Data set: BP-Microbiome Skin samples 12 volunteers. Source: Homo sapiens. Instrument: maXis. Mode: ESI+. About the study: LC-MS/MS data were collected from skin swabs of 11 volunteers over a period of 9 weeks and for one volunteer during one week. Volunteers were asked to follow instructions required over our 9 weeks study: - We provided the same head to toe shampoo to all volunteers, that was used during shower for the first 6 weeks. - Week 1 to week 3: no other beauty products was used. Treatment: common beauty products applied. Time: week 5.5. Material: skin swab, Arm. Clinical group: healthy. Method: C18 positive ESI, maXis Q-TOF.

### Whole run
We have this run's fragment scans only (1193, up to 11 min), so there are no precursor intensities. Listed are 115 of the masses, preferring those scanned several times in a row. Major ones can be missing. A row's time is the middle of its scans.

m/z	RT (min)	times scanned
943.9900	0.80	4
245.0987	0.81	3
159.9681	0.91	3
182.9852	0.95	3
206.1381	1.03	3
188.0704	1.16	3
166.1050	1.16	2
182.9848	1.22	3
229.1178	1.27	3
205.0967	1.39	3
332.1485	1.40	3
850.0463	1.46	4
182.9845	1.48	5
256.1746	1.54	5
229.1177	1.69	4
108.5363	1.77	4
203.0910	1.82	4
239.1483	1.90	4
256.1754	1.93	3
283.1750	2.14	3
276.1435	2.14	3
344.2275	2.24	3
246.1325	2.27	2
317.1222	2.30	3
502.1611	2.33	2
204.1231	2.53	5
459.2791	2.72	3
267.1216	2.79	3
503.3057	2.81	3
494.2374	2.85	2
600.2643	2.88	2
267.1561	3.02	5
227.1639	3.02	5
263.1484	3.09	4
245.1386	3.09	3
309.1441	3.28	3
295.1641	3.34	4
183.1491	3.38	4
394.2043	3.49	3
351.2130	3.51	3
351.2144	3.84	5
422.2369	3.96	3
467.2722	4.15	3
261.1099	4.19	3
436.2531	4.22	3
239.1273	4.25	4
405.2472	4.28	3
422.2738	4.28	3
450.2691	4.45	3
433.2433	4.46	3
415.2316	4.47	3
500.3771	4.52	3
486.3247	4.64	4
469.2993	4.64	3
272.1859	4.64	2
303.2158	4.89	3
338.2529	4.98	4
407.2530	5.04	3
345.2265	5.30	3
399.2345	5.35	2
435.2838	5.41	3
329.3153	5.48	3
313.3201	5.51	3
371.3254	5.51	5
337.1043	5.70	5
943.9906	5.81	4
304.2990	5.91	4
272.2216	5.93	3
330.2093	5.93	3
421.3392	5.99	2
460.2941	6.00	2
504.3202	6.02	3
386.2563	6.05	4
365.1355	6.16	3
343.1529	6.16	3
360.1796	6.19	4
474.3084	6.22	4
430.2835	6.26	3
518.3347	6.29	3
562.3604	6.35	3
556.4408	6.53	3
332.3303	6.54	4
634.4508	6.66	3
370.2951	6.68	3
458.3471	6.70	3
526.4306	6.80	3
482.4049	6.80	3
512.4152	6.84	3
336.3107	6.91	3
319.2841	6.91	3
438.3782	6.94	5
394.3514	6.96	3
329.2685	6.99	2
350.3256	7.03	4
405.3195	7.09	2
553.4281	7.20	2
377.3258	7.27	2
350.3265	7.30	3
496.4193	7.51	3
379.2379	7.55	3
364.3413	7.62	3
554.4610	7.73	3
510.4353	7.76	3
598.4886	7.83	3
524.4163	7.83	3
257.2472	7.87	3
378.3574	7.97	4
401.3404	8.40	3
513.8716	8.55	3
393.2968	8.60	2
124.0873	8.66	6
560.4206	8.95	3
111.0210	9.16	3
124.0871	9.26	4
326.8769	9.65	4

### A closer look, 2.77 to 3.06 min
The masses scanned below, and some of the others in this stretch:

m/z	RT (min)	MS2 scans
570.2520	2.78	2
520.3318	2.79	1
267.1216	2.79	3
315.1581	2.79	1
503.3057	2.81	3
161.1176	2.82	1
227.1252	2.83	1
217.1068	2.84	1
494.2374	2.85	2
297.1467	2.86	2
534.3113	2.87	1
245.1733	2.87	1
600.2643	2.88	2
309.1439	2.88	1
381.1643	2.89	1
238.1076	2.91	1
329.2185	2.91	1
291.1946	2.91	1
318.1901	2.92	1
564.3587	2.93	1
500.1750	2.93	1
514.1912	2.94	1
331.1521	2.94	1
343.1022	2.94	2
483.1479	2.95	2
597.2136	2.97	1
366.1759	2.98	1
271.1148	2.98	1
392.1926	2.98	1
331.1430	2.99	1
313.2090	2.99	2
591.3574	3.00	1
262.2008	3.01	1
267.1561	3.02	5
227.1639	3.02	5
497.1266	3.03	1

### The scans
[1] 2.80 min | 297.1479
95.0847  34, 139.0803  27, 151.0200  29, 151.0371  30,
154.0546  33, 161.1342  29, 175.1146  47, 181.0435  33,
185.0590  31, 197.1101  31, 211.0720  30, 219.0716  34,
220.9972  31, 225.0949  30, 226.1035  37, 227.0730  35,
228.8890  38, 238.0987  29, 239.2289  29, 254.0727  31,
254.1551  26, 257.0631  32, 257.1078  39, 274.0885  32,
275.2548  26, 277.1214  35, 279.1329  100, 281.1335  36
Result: Best ion formula, uncertain: C19H21O3+. A better scan would help confirm this. Much of the strong signal is not assigned to this ion.

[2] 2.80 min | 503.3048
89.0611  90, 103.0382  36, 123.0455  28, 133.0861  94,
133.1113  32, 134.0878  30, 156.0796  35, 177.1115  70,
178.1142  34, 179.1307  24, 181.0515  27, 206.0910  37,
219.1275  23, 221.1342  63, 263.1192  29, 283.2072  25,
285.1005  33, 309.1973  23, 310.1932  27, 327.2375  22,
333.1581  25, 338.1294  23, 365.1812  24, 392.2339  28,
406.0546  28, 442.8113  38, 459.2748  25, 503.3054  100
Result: [M+H]+ of C22H46O12, probably undecaethylene glycol, OCCOCCOCCOCCOCCOCCOCCOCCOCCOCCOCCO. Much of the strong signal is not assigned to this ion.

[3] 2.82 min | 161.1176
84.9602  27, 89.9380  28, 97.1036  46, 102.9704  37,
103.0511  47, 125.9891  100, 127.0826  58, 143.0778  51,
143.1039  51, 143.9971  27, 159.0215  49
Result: Best ion formula, uncertain: C8H17O3+. Much of the strong signal is not assigned to this ion.

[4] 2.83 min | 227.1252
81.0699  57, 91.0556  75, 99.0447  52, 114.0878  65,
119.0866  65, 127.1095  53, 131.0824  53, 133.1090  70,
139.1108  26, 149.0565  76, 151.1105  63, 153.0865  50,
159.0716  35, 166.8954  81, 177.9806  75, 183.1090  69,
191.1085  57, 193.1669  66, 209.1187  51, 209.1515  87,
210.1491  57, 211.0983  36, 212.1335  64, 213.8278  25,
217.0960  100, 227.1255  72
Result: Best ion formula, uncertain: C10H20NaO4+. Another ion of the same compound would help confirm this. Much of the strong signal is not assigned to this ion.

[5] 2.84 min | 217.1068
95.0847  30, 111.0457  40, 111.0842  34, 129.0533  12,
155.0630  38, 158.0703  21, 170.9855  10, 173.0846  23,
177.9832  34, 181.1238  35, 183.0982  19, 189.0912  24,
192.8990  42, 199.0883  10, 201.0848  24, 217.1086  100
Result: Ion formula C10H17O5+; adduct and structure open. A better scan would help confirm this. Much of the strong signal is not assigned to this ion.

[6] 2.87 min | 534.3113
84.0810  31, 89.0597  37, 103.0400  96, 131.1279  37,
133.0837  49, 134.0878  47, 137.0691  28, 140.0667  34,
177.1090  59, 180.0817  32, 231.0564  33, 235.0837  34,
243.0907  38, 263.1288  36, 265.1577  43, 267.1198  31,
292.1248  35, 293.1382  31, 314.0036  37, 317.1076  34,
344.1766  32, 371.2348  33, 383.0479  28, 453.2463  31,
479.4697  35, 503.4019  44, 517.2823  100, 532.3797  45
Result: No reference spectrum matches. No formula scored well. Neutral losses: NH3 to 517.2823. Small ions: 131.1279 C5H15N4+, 89.0597 C4H9O2+, 84.0810 C5H10N+.

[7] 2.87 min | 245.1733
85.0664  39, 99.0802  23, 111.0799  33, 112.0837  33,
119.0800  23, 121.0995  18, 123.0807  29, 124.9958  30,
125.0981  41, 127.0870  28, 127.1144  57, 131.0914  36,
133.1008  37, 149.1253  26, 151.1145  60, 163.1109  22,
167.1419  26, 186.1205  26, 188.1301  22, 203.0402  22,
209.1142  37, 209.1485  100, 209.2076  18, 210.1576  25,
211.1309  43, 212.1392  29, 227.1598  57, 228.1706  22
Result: Best ion formula, uncertain: C13H25O4+. Another ion of the same compound would help confirm this. Much of the strong signal is not assigned to this ion.

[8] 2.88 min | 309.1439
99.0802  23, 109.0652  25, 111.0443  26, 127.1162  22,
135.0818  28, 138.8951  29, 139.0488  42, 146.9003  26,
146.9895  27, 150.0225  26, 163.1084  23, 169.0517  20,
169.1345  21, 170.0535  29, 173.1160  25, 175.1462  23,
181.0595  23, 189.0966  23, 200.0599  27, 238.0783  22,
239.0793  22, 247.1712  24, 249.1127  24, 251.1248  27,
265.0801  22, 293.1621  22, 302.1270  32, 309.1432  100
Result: Best ion formula, uncertain: C15H21N2O5+. The call may need more than this one scan.

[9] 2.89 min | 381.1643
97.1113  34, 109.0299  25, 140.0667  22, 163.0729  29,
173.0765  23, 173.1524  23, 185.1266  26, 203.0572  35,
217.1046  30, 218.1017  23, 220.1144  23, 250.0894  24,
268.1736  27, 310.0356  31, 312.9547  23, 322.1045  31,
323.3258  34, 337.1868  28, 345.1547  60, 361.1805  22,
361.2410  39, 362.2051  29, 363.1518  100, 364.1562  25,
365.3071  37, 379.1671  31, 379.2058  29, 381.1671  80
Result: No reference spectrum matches. No formula scored well. Neutral losses: H2O to 363.1518.

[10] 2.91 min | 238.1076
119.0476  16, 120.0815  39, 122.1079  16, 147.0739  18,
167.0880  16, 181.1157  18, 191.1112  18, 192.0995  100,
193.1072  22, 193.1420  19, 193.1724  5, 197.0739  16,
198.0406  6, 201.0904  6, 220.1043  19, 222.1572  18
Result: Ion formula C12H16NO4+; adduct and structure open. A better scan would help confirm this.

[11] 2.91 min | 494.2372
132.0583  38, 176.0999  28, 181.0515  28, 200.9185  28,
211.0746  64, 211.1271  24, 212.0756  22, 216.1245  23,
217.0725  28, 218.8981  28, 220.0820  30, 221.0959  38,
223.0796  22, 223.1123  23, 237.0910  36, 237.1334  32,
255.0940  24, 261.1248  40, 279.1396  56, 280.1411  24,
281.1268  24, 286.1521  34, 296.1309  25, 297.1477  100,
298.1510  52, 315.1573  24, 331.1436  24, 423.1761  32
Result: Best ion formula, uncertain: C25H36NO9+. A better scan would help confirm this.
Peaks:
211.0746 C14H11O2+
216.1245 C10H18NO4+
220.0820 C8H14NO6+
221.0959 C16H13O+
223.0796 C8H15O7+
223.1123 C16H15O+
237.0910 C16H13O2+
237.1334 C10H21O6+
261.1248 C19H17O+
296.1309 C11H22NO8+
297.1477 C19H21O3+
298.1510 C11H24NO8+
315.1573 C19H23O4+
423.1761 C25H27O6+

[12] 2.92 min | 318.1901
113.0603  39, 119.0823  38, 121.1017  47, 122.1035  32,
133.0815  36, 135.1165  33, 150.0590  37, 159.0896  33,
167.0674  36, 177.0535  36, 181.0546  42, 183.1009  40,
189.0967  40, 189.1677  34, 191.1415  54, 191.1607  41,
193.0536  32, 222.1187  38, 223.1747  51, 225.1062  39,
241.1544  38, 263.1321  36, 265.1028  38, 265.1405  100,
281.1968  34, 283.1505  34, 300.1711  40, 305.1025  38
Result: Best ion formula, uncertain: C15H28NO6+. The call may need more than this one scan. Much of the strong signal is not assigned to this ion.

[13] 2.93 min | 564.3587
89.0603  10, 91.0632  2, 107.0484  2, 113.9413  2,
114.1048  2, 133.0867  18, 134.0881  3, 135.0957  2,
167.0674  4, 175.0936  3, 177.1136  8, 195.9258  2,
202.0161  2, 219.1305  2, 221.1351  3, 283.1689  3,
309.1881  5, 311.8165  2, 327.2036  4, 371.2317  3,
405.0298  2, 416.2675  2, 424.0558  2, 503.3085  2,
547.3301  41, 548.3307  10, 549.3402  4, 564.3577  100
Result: [M+NH4]+ of C24H50O13, probably dodecaethylene glycol, OCCOCCOCCOCCOCCOCCOCCOCCOCCOCCOCCOCCO.
Peaks:
89.0603 C4H9O2+ (*CCOCCO)
107.0484 C7H7O+
133.0867 C6H13O3+ (*CCOCCOCCO)
283.1689 C19H23O2+
309.1881 C14H29O7+ (*CCOCCOCCOCCOCCOCCOCCO)
327.2036 C14H31O8+ (*OCCOCCOCCOCCOCCOCCOCCO)
416.2675 C21H38NO7+
503.3085 C22H47O12+ (*OCCOCCOCCOCCOCCOCCOCCOCCOCCOCCOCCO)
547.3301 C24H51O13+ loss of NH3
564.3577 C24H54NO13+ precursor
Chance of each structure for C24H50O13 [M+NH4]+:
dodecaethylene glycol, OCCOCCOCCOCCOCCOCCOCCOCCOCCOCCOCCOCCO 0.79
other 0.21

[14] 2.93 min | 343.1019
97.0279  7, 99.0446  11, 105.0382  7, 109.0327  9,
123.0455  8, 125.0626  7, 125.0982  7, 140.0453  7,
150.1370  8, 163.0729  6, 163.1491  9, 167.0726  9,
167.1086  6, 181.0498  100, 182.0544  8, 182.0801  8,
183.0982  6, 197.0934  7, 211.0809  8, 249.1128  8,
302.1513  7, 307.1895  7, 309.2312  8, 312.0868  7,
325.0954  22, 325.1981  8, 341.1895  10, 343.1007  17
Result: Best ion formula, uncertain: C15H19O9+. Possibly formed in the source.
Peaks:
97.0279 C5H5O2+
99.0446 C5H7O2+
181.0498 C9H9O4+
211.0809 C7H15O7+
343.1007 C15H19O9+ precursor

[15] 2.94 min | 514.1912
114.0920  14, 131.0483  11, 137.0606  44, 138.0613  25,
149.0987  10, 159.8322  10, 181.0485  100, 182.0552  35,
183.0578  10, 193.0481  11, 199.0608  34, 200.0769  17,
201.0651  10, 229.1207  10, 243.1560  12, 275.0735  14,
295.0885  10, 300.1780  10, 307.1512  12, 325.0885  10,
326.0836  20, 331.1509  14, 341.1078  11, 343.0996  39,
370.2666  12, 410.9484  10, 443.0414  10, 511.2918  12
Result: Likely formula C23H28O12 ([M+NH4]+, ion C23H32NO12+).
Peaks:
131.0483 C9H7O+
137.0606 C8H9O2+
181.0485 C9H9O4+
193.0481 C10H9O4+
199.0608 C9H11O5+
200.0769 C5H14NO7+
229.1207 C15H17O2+
300.1780 C15H26NO5+
307.1512 C17H23O5+
325.0885 C15H17O8+
331.1509 C19H23O5+
341.1078 C12H21O11+
343.0996 C15H19O9+
Chance of each structure for C23H28O12 [M+NH4]+:
COc1cc(C(=O)OCC2OC(OCCc3ccc(O)c(O)c3)C(O)C(O)C2O)cc(OC)c1O 0.13
COc1cc(CO)ccc1OC1OC(COC(=O)c2cc(OC)c(O)c(OC)c2)C(O)C(O)C1O 0.09
COc1cc(C(=O)OCC2OC(Oc3ccc(CCO)cc3O)C(O)C(O)C2O)cc(OC)c1O 0.08
COc1cc(C(=O)OCC2OC(Oc3cc(CCO)ccc3O)C(O)C(O)C2O)cc(OC)c1O 0.07
other 0.63

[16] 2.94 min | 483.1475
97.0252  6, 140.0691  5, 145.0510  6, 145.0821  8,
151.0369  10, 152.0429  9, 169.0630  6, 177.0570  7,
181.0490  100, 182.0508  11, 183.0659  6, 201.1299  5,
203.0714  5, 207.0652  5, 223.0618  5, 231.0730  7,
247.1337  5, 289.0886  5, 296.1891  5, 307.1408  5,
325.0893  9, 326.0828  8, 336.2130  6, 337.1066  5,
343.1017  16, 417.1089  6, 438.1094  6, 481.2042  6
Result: Best ion formula, uncertain: C22H27O12+. Another ion of the same compound would help confirm this.
Peaks:
181.0490 C9H9O4+
183.0659 C9H11O4+
203.0714 C12H11O3+
207.0652 C11H11O4+
223.0618 C11H11O5+
231.0730 C6H15O9+
247.1337 C15H19O3+
325.0893 C15H17O8+
337.1066 C20H17O5+
343.1017 C15H19O9+

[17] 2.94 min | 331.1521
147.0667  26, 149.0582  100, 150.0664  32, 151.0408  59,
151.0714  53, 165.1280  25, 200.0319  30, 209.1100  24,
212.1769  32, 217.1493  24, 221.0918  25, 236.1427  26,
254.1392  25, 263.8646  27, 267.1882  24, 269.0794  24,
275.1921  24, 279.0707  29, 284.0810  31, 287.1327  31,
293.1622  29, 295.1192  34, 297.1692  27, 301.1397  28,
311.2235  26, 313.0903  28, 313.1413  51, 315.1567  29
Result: Best ion formula, uncertain: C19H23O5+. A better scan would help confirm this. Much of the strong signal is not assigned to this ion.

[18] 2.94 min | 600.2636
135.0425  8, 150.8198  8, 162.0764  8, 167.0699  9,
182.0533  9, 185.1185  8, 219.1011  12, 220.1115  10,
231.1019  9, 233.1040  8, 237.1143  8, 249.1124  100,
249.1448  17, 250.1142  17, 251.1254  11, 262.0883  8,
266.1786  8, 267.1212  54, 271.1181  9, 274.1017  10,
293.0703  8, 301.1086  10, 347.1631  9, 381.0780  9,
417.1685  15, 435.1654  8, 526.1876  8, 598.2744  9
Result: [M+NH4]+ of C28H38O13; probably Lyoniresinol 9'-glucoside, COc1cc(C2c3c(cc(OC)c(O)c3OC)CC(CO)C2COC2OC(CO)C(O)C(O)C2O)cc(OC)c1O or a near isomer.
Peaks:
135.0425 C8H7O2+
162.0764 C6H12NO4+
167.0699 C9H11O3+
185.1185 C10H17O3+
219.1011 C13H15O3+
220.1115 C16H14N+
231.1019 C14H15O3+
249.1124 C14H17O4+
251.1254 C14H19O4+
262.0883 C17H12NO2+
267.1212 C14H19O5+
271.1181 C13H19O6+
293.0703 C7H17O12+
301.1086 C17H17O5+
381.0780 C17H17O10+
435.1654 C22H27O9+
526.1876 C24H32NO12+ loss of C4H10O
Chance of each structure for C28H38O13 [M+NH4]+:
Lyoniresinol 9'-glucoside, COc1cc(C2c3c(cc(OC)c(O)c3OC)CC(CO)C2COC2OC(CO)C(O)C(O)C2O)cc(OC)c1O 0.19
Lyoniresinol 9-glucoside, COc1cc(C2c3c(cc(OC)c(O)c3OC)CC(COC3OC(CO)C(O)C(O)C3O)C2CO)cc(OC)c1O 0.10
COc1cc(C2c3c(cc(OC)c(OC)c3O)CC(COC3OC(CO)C(O)C(O)C3O)C2CO)cc(O)c1OC 0.08
COc1cc(C2c3c(cc(OC)c(OC)c3O)CC(CO)C2COC2OC(CO)C(O)C(O)C2O)cc(OC)c1O 0.05
other 0.58

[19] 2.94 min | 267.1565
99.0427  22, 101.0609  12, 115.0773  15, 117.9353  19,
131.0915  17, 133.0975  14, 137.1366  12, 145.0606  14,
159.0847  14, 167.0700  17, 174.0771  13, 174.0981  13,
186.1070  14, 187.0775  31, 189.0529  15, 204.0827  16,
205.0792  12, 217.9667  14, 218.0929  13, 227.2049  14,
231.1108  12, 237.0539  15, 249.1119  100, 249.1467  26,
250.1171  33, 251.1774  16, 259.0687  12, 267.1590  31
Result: Best ion formula, uncertain: C15H23O4+. A better scan would help confirm this. Much of the strong signal is not assigned to this ion.

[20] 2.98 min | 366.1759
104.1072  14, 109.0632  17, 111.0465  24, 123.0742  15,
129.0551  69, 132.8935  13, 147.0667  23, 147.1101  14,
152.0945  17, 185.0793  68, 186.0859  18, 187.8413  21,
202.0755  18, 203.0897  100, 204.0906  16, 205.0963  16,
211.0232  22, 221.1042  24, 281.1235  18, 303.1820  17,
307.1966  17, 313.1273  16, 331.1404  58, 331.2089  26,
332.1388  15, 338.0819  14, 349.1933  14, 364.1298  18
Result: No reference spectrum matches. No formula scored well. Neutral losses: H2O + NH3 to 331.1404. Small ions: 104.1072 C5H14NO+.

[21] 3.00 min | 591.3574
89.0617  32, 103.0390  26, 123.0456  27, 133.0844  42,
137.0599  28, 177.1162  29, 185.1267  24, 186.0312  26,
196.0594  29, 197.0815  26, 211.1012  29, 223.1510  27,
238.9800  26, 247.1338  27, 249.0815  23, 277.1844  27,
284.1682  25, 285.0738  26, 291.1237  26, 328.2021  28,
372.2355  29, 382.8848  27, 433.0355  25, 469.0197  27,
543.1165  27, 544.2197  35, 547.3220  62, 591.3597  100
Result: Ion formula C26H55O14+; adduct and structure open. A better scan would help confirm this. Much of the strong signal is not assigned to this ion.

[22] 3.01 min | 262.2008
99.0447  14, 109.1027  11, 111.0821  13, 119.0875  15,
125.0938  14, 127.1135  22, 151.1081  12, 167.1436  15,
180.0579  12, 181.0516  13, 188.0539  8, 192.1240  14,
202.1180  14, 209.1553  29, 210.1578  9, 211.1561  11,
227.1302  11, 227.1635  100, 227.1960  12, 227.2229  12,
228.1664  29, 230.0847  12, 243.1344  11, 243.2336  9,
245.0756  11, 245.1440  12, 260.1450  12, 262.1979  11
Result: Best ion formula, uncertain: C13H28NO4+.

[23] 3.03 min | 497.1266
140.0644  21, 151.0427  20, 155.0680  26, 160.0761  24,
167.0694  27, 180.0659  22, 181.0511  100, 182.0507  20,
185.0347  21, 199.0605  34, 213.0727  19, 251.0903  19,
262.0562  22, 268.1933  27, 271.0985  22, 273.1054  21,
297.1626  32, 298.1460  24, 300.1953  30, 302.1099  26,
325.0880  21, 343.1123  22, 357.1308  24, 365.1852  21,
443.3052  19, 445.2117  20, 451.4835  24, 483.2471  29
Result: Best ion formula, uncertain: C22H25O13+. A better scan would help confirm this. Much of the strong signal is not assigned to this ion.

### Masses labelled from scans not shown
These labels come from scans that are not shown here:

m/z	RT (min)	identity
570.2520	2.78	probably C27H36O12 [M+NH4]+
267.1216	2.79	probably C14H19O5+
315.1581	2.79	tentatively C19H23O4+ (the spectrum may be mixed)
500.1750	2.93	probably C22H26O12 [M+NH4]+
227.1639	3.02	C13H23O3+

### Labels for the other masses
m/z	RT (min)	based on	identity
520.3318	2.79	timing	probably [M+NH4]+ of the molecule that gives 503.3057 (likely undecaethylene glycol), usually a lab contaminant
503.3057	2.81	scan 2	likely undecaethylene glycol, C22H46O12 [M+H]+ (the spectrum may be mixed), usually a lab contaminant
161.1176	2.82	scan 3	tentatively C8H17O3+ (the spectrum may be mixed)
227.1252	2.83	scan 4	tentatively C10H20NaO4+ (the spectrum may be mixed)
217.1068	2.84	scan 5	probably C10H17O5+ (the spectrum may be mixed)
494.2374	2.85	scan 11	tentatively C25H36NO9+
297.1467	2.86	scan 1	tentatively C19H21O3+ (the spectrum may be mixed)
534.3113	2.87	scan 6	not assigned
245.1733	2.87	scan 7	tentatively C13H25O4+ (the spectrum may be mixed)
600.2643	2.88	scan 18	likely Lyoniresinol 9'-glucoside or an isomer, C28H38O13 [M+NH4]+
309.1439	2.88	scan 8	tentatively C15H21N2O5+
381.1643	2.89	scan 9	not assigned
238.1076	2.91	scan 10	probably C12H16NO4+
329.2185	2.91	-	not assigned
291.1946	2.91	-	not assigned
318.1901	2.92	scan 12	tentatively C15H28NO6+ (the spectrum may be mixed)
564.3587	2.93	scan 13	likely dodecaethylene glycol, C24H50O13 [M+NH4]+, usually a lab contaminant
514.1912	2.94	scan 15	probably C23H28O12 [M+NH4]+
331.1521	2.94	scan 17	tentatively C19H23O5+ (the spectrum may be mixed)
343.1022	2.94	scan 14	tentatively C15H19O9+
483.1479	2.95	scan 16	tentatively C22H27O12+
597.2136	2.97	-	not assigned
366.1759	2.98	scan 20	not assigned
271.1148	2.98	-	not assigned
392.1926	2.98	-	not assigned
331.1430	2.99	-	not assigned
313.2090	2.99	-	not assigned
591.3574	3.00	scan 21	probably C26H55O14+ (the spectrum may be mixed)
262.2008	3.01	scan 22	tentatively C13H28NO4+
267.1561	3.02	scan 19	tentatively C15H23O4+ (the spectrum may be mixed)
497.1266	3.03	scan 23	tentatively C22H25O13+ (the spectrum may be mixed)

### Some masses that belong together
- At 2.81 min, 2 masses probably come from one molecule, likely undecaethylene glycol (C22H46O12), usually a lab contaminant: 503.3057 [M+H]+ and 520.3318 [M+NH4]+.